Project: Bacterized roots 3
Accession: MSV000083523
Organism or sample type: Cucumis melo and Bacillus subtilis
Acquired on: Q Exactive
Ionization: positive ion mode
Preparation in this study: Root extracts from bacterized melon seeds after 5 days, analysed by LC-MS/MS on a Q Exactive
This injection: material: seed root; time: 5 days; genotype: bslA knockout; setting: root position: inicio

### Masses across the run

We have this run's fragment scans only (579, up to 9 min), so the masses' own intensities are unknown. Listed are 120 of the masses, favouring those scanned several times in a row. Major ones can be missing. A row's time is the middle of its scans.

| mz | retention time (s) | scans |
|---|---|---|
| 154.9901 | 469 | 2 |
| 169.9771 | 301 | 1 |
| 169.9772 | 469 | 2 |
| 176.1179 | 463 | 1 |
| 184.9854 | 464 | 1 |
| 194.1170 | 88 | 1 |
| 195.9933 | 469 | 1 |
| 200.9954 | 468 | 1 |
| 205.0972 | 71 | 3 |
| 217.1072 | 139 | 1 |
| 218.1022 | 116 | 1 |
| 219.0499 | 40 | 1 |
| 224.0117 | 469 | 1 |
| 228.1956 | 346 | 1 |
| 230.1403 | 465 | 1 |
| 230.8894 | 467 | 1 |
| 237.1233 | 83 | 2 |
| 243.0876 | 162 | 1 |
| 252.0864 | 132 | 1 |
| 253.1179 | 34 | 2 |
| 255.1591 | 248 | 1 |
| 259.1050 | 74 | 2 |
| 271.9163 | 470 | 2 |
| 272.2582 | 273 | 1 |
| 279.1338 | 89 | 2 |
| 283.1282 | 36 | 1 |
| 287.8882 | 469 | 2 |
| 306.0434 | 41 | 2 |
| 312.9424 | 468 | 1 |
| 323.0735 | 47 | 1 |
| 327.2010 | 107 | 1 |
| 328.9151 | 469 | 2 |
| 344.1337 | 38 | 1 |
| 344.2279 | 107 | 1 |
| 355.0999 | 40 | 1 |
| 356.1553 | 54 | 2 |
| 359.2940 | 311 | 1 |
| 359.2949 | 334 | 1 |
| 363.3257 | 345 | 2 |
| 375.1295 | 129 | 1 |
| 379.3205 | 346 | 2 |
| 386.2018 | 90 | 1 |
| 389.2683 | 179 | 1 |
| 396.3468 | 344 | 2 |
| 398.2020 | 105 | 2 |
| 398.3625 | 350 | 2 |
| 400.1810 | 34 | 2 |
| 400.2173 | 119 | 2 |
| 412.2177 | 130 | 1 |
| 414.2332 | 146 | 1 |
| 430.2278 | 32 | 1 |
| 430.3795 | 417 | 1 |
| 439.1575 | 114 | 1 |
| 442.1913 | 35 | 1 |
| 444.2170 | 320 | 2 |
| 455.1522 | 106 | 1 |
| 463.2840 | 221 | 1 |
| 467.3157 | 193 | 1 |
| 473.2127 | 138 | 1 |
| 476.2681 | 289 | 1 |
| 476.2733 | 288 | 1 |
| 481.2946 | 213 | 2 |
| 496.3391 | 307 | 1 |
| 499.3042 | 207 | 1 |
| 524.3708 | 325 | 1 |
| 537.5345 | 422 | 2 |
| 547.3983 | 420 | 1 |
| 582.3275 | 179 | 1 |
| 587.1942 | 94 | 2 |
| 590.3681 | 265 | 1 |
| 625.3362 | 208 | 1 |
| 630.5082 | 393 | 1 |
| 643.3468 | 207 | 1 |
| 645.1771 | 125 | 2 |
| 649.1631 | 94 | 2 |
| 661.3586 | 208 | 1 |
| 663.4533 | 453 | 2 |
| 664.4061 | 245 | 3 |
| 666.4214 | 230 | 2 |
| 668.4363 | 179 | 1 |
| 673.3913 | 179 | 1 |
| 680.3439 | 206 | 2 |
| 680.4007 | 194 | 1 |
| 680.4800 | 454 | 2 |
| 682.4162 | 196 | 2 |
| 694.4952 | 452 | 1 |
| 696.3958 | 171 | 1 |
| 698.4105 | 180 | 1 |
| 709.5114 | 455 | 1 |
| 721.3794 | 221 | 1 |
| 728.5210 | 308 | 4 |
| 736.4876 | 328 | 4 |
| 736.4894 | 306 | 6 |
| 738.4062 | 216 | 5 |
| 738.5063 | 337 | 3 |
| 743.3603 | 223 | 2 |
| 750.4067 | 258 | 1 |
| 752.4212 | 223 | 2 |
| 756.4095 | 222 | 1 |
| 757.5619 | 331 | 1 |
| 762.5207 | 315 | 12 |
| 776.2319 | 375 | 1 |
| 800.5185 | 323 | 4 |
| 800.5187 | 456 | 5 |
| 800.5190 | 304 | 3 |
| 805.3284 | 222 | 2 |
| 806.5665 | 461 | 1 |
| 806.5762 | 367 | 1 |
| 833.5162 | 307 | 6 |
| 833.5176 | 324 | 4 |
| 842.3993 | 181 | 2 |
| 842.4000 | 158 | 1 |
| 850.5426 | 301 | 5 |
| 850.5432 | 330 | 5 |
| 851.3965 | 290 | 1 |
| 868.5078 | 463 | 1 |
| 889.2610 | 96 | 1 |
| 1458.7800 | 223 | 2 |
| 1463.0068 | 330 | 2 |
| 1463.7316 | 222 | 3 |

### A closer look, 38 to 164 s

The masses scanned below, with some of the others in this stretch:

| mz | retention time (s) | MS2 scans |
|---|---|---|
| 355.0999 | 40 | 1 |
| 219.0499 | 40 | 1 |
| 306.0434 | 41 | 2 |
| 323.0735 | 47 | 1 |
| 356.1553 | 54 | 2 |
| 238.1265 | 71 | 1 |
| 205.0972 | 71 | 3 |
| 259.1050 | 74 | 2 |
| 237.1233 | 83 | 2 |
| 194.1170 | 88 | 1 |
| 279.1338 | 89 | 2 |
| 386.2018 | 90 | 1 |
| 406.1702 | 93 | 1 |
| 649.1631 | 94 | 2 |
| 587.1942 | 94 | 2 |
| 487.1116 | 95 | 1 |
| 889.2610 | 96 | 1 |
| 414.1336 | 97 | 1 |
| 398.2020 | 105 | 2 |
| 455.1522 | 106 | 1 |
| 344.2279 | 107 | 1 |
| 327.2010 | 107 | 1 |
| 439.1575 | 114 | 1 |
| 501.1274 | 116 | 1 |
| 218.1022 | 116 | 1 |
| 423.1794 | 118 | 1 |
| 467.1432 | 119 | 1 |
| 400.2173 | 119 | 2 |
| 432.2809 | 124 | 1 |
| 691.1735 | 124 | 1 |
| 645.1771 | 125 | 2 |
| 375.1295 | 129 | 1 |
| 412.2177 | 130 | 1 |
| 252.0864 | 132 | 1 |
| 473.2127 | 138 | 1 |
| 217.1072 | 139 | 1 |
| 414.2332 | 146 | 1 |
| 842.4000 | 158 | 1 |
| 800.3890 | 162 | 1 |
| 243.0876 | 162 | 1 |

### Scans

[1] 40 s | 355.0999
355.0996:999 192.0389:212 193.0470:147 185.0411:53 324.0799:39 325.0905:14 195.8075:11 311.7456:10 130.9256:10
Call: Tentatively Leonuriside A, COc1cc(O)cc(OC)c1OC1OC(CO)C(O)C(O)C1O or a related isomer (C14H20O9, [M+Na]+). Estimated probability 0.52. Likely class: Organooxygen compounds.
Peak formulas, by exact mass: 355.0996 C14H20NaO9+ (precursor) | 325.0905 C13H18NaO8+ | 324.0799 C13H17NaO8+• | 193.0470 C8H10NaO4+ | 192.0389 C8H9NaO4+• | 185.0411 C6H10NaO5+
Possible structures for C14H20O9 [M+Na]+ (probability): 32% Leonuriside A, COc1cc(O)cc(OC)c1OC1OC(CO)C(O)C(O)C1O | 16% Koaburaside, COc1cc(OC2OC(CO)C(O)C(O)C2O)cc(OC)c1O | 52% something else

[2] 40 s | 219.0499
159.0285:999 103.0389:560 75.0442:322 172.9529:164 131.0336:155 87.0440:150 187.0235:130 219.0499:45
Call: Likely formula C8H10O7 ([M+H]+, ion C8H11O7+). Estimated probability 0.74.
Peak formulas, by exact mass: 219.0499 C8H11O7+ (precursor) | 187.0235 C7H7O6+ | 159.0285 C6H7O5+ | 131.0336 C5H7O4+ | 103.0389 C4H7O3+ | 87.0440 C4H7O2+ | 75.0442 C3H7O2+

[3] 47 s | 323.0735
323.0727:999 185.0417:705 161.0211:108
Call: Best ion formula, uncertain: C13H16NaO8+. Estimated probability 0.77.
Peak formulas, by exact mass: 323.0727 C13H16NaO8+ (precursor) | 185.0417 C6H10NaO5+ | 161.0211 C7H6NaO3+
Possible structures for C13H16O8 [M+Na]+ (probability): 6% Benzoic acid + 1O, O-Hex, O=C(O)c1ccccc1OC1OC(CO)C(O)C(O)C1O | 6% 1-(4-Hydroxybenzoyl)glucose, O=C(OC1OC(CO)C(O)C(O)C1O)c1ccc(O)cc1 | 4% O=C(O)c1cccc(OC2OC(CO)C(O)C(O)C2O)c1 | 84% something else

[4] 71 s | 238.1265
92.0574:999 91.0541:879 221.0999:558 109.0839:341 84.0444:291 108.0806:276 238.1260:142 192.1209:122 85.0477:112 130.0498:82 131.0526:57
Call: Likely formula C12H16N2O3 ([M+H]+, ion C12H17N2O3+). Estimated probability 0.93. Likely class: Carboxylic acids and derivatives. The selected precursor is its M+1 isotope peak.

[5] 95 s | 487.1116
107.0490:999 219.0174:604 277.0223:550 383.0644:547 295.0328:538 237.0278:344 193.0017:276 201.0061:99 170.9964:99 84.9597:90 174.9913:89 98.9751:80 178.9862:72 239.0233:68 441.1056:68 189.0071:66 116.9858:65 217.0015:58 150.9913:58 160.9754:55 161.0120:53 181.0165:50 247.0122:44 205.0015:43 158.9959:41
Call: Formula candidates: C18H23N4O10S+ 0.14.

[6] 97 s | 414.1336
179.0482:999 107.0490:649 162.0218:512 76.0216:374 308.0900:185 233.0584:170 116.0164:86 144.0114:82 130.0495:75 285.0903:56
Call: Tentatively S-(4-Hydroxybenzyl)glutathione, NC(CCC(=O)NC(CSCc1ccc(O)cc1)C(=O)NCC(=O)O)C(=O)O or a related isomer (C17H23N3O7S, [M+H]+). Estimated probability 0.65. Likely class: Carboxylic acids and derivatives.
Peak formulas, by exact mass: 308.0900 C10H18N3O6S+ | 285.0903 C12H17N2O4S+ | 162.0218 C5H8NO3S+ | 144.0114 C5H6NO2S+ | 130.0495 C5H8NO3+ | 116.0164 C4H6NOS+ | 107.0490 C7H7O+ | 76.0216 C2H6NS+
Possible structures for C17H23N3O7S [M+H]+ (probability): 17% S-(4-Hydroxybenzyl)glutathione, NC(CCC(=O)NC(CSCc1ccc(O)cc1)C(=O)NCC(=O)O)C(=O)O | 3% NC(CCC(=O)NC(CSCc1ccccc1O)C(=O)NCC(=O)O)C(=O)O | 80% something else

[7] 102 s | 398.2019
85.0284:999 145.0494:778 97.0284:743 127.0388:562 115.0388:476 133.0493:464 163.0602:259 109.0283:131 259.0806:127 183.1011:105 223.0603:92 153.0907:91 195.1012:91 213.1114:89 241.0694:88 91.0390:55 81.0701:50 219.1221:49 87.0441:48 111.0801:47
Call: Tentatively C=C(C)CCOC1OC(COC2OCC(O)C(O)C2O)C(O)C(O)C1O or a related isomer (C16H28O10, [M+NH4]+). Estimated probability 0.52. Likely class: Fatty Acyls.
Peak formulas, by exact mass: 219.1221 C10H19O5+ | 213.1114 C11H17O4+ | 195.1012 C11H15O3+ | 183.1011 C10H15O3+ | 163.0602 C6H11O5+ | 153.0907 C9H13O2+ | 145.0494 C6H9O4+ | 133.0493 C5H9O4+ | 127.0388 C6H7O3+ | 115.0388 C5H7O3+ | 111.0801 C7H11O+ | 109.0283 C6H5O2+ | 97.0284 C5H5O2+ | 91.0390 C3H7O3+ | 87.0441 C4H7O2+ | 85.0284 C4H5O2+ | 81.0701 C6H9+
Possible structures for C16H28O10 [M+NH4]+ (probability): 8% C=C(C)CCOC1OC(COC2OCC(O)C(O)C2O)C(O)C(O)C1O | 5% C=C(C)CCOC1OC(COC2OC(CO)C(O)C2O)C(O)C(O)C1O | 5% CCC=CCOC1OC(COC2OCC(O)C(O)C2O)C(O)C(O)C1O | 82% something else

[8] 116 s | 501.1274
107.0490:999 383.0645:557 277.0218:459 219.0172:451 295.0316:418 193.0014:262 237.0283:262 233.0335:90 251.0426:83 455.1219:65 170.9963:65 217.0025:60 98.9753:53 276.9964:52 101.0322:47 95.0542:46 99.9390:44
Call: Reads as metal adduct ion. Estimated probability 0.53.

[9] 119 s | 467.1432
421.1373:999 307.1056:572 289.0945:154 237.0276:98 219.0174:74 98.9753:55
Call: Reads as metal adduct ion. Estimated probability 0.72.

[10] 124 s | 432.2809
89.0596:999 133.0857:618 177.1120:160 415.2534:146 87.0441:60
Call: Likely Nonaethylene glycol, OCCOCCOCCOCCOCCOCCOCCOCCOCCO (C18H38O10, [M+NH4]+). Estimated probability 0.88.
Peak formulas, by exact mass: 415.2534 C18H39O10+ | 177.1120 C8H17O4+ (*CCOCCOCCOCCO) | 133.0857 C6H13O3+ (*CCOCCOCCO) | 89.0596 C4H9O2+ (*CCOCCO) | 87.0441 C4H7O2+
Possible structures for C18H38O10 [M+NH4]+ (probability): 88% Nonaethylene glycol, OCCOCCOCCOCCOCCOCCOCCOCCOCCO | 12% something else

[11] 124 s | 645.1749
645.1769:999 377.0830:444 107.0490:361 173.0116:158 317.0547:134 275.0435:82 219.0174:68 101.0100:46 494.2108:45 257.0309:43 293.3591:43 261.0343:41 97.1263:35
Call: Best ion formula, uncertain: C29H34NaO15+. Estimated probability 0.60.
Peak formulas, by exact mass: 645.1769 C29H34NaO15+ (precursor) | 377.0830 C16H18NaO9+ | 107.0490 C7H7O+

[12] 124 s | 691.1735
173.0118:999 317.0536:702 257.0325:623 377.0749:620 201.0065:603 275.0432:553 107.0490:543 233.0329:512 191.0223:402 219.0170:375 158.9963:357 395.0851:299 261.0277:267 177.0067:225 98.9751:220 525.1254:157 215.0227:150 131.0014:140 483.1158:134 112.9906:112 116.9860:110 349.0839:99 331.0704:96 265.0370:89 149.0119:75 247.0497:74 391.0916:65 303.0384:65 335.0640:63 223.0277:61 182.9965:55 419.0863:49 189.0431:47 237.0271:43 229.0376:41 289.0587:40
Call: Formula candidates: C25H41O18P2+ 0.10.

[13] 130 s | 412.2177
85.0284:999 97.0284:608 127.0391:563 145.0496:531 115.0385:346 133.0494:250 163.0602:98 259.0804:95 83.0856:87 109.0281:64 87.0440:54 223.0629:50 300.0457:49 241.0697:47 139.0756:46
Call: Likely 3-Hexenylvicianoside, CCC=CCCOC1OC(COC2OCC(O)C(O)C2O)C(O)C(O)C1O or a close isomer (C17H30O10, [M+NH4]+). Estimated probability 0.74.
Peak formulas, by exact mass: 163.0602 C6H11O5+ | 145.0496 C6H9O4+ | 139.0756 C8H11O2+ | 133.0494 C5H9O4+ | 127.0391 C6H7O3+ | 115.0385 C5H7O3+ | 109.0281 C6H5O2+ | 97.0284 C5H5O2+ | 87.0440 C4H7O2+ | 85.0284 C4H5O2+ | 83.0856 C6H11+
Possible structures for C17H30O10 [M+NH4]+ (probability): 40% 3-Hexenylvicianoside, CCC=CCCOC1OC(COC2OCC(O)C(O)C2O)C(O)C(O)C1O | 9% CCC=CCCOC1OC(COC2OC(CO)C(O)C2O)C(O)C(O)C1O | 4% CCC=CCCOC1OC(COC2OCC(O)(CO)C2O)C(O)C(O)C1O | 47% something else

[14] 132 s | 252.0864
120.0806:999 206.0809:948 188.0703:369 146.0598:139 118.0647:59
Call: Likely n-carboxyacetyl-d-phenylalanine, O=C(O)CC(=O)NC(Cc1ccccc1)C(=O)O (C12H13NO5, [M+H]+). Estimated probability 0.75. Likely class: Carboxylic acids and derivatives.
Peak formulas, by exact mass: 206.0809 C11H12NO3+ | 188.0703 C11H10NO2+ | 146.0598 C9H8NO+ | 120.0806 C8H10N+ phenylalanine immonium | 118.0647 C8H8N+
Possible structures for C12H13NO5 [M+H]+ (probability): 75% n-carboxyacetyl-d-phenylalanine, O=C(O)CC(=O)NC(Cc1ccccc1)C(=O)O | 25% something else

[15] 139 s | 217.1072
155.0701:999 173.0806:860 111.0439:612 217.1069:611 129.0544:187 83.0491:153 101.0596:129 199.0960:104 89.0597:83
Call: Tentatively Lactone G (AA-DEG), O=C1CCCCC(=O)OCCOCCO1 (C10H16O5, [M+H]+). Estimated probability 0.62.
Peak formulas, by exact mass: 217.1069 C10H17O5+ (precursor) | 199.0960 C10H15O4+ | 173.0806 C8H13O4+ | 155.0701 C8H11O3+ | 129.0544 C6H9O3+ | 111.0439 C6H7O2+ | 101.0596 C5H9O2+ | 89.0597 C4H9O2+ | 83.0491 C5H7O+
Possible structures for C10H16O5 [M+H]+ (probability): 62% Lactone G (AA-DEG), O=C1CCCCC(=O)OCCOCCO1 | 38% something else

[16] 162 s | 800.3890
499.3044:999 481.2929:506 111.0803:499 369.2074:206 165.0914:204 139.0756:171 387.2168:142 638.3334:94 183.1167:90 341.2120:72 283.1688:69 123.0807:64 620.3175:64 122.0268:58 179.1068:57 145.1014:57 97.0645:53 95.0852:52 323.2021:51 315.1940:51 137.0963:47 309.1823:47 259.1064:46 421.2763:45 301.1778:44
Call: Best ion formula, uncertain: C39H62NO14S+. Estimated probability 0.53.
Peak formulas, by exact mass: 638.3334 C33H52NO9S+ | 499.3044 C30H43O6+ | 481.2929 C30H41O5+ | 421.2763 C25H41O3S+ | 387.2168 C23H31O5+ | 323.2021 C19H31O2S+ | 315.1940 C20H27O3+ | 301.1778 C19H25O3+ | 283.1688 C19H23O2+ | 183.1167 C14H15+ | 179.1068 C11H15O2+ | 165.0914 C10H13O2+ | 145.1014 C11H13+ | 139.0756 C8H11O2+ | 137.0963 C9H13O+ | 123.0807 C8H11O+ | 122.0268 C3H8NO2S+ | 111.0803 C7H11O+ | 97.0645 C6H9O+ | 95.0852 C7H11+

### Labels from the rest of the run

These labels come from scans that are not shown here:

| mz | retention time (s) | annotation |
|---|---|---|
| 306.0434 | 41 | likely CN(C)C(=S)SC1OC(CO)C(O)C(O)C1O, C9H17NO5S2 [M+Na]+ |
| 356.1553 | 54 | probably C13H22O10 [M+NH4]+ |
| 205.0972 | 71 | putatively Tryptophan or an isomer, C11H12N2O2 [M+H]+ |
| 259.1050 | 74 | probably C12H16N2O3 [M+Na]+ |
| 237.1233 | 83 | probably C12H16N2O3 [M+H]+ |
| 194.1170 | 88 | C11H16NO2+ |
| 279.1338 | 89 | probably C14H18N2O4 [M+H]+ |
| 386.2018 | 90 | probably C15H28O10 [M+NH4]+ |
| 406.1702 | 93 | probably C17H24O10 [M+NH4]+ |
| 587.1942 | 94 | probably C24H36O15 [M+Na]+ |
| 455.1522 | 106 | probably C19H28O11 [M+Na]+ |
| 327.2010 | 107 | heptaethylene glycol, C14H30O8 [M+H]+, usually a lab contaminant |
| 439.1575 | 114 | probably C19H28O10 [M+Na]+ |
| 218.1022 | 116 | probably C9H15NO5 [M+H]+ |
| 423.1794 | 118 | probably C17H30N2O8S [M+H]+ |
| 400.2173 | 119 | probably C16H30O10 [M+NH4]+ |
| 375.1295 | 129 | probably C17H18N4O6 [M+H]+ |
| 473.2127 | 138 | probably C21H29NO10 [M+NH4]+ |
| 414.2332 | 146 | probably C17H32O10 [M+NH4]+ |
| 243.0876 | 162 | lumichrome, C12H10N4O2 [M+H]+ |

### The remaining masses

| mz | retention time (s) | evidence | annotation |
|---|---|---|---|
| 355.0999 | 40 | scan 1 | tentatively Leonuriside A or an isomer, C14H20O9 [M+Na]+ |
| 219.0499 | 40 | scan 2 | probably C8H10O7 [M+H]+ |
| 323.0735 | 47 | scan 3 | tentatively C13H16NaO8+ |
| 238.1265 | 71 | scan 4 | perhaps an isotope peak of C12H17N2O3+ |
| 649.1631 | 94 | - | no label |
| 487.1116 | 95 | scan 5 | no label |
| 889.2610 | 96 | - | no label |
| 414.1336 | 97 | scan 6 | tentatively S-(4-Hydroxybenzyl)glutathione or an isomer, C17H23N3O7S [M+H]+ |
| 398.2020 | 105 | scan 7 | tentatively C=C(C)CCOC1OC(COC2OCC(O)C(O)C2O)C(O)C(O)C1O or an isomer, C16H28O10 [M+NH4]+ |
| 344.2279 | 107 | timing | probably [M+NH4]+ of the molecule that gives 327.2010 (heptaethylene glycol), usually a lab contaminant |
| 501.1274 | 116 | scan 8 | probably a metal adduct ion |
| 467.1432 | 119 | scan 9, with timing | probably [M+2Na-H]+ of the molecule that gives 423.1794 (C17H30N2O8S) |
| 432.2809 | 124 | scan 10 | likely Nonaethylene glycol, C18H38O10 [M+NH4]+, usually a lab contaminant |
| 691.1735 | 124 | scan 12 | no label |
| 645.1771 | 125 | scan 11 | tentatively C29H34NaO15+ |
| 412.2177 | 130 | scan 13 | likely 3-Hexenylvicianoside or an isomer, C17H30O10 [M+NH4]+ |
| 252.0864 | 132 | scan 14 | likely n-carboxyacetyl-d-phenylalanine, C12H13NO5 [M+H]+ |
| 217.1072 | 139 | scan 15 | tentatively Lactone G (AA-DEG), C10H16O5 [M+H]+, usually a lab contaminant |
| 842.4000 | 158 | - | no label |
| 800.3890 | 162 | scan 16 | tentatively C39H62NO14S+ |

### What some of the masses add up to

- At 107 s, 2 masses probably come from one molecule, heptaethylene glycol (C14H30O8), usually a lab contaminant: 327.2010 [M+H]+ and 344.2279 [M+NH4]+.
- At 118 s, 2 masses probably come from one molecule, C17H30N2O8S: 423.1794 [M+H]+ and 467.1432 [M+2Na-H]+.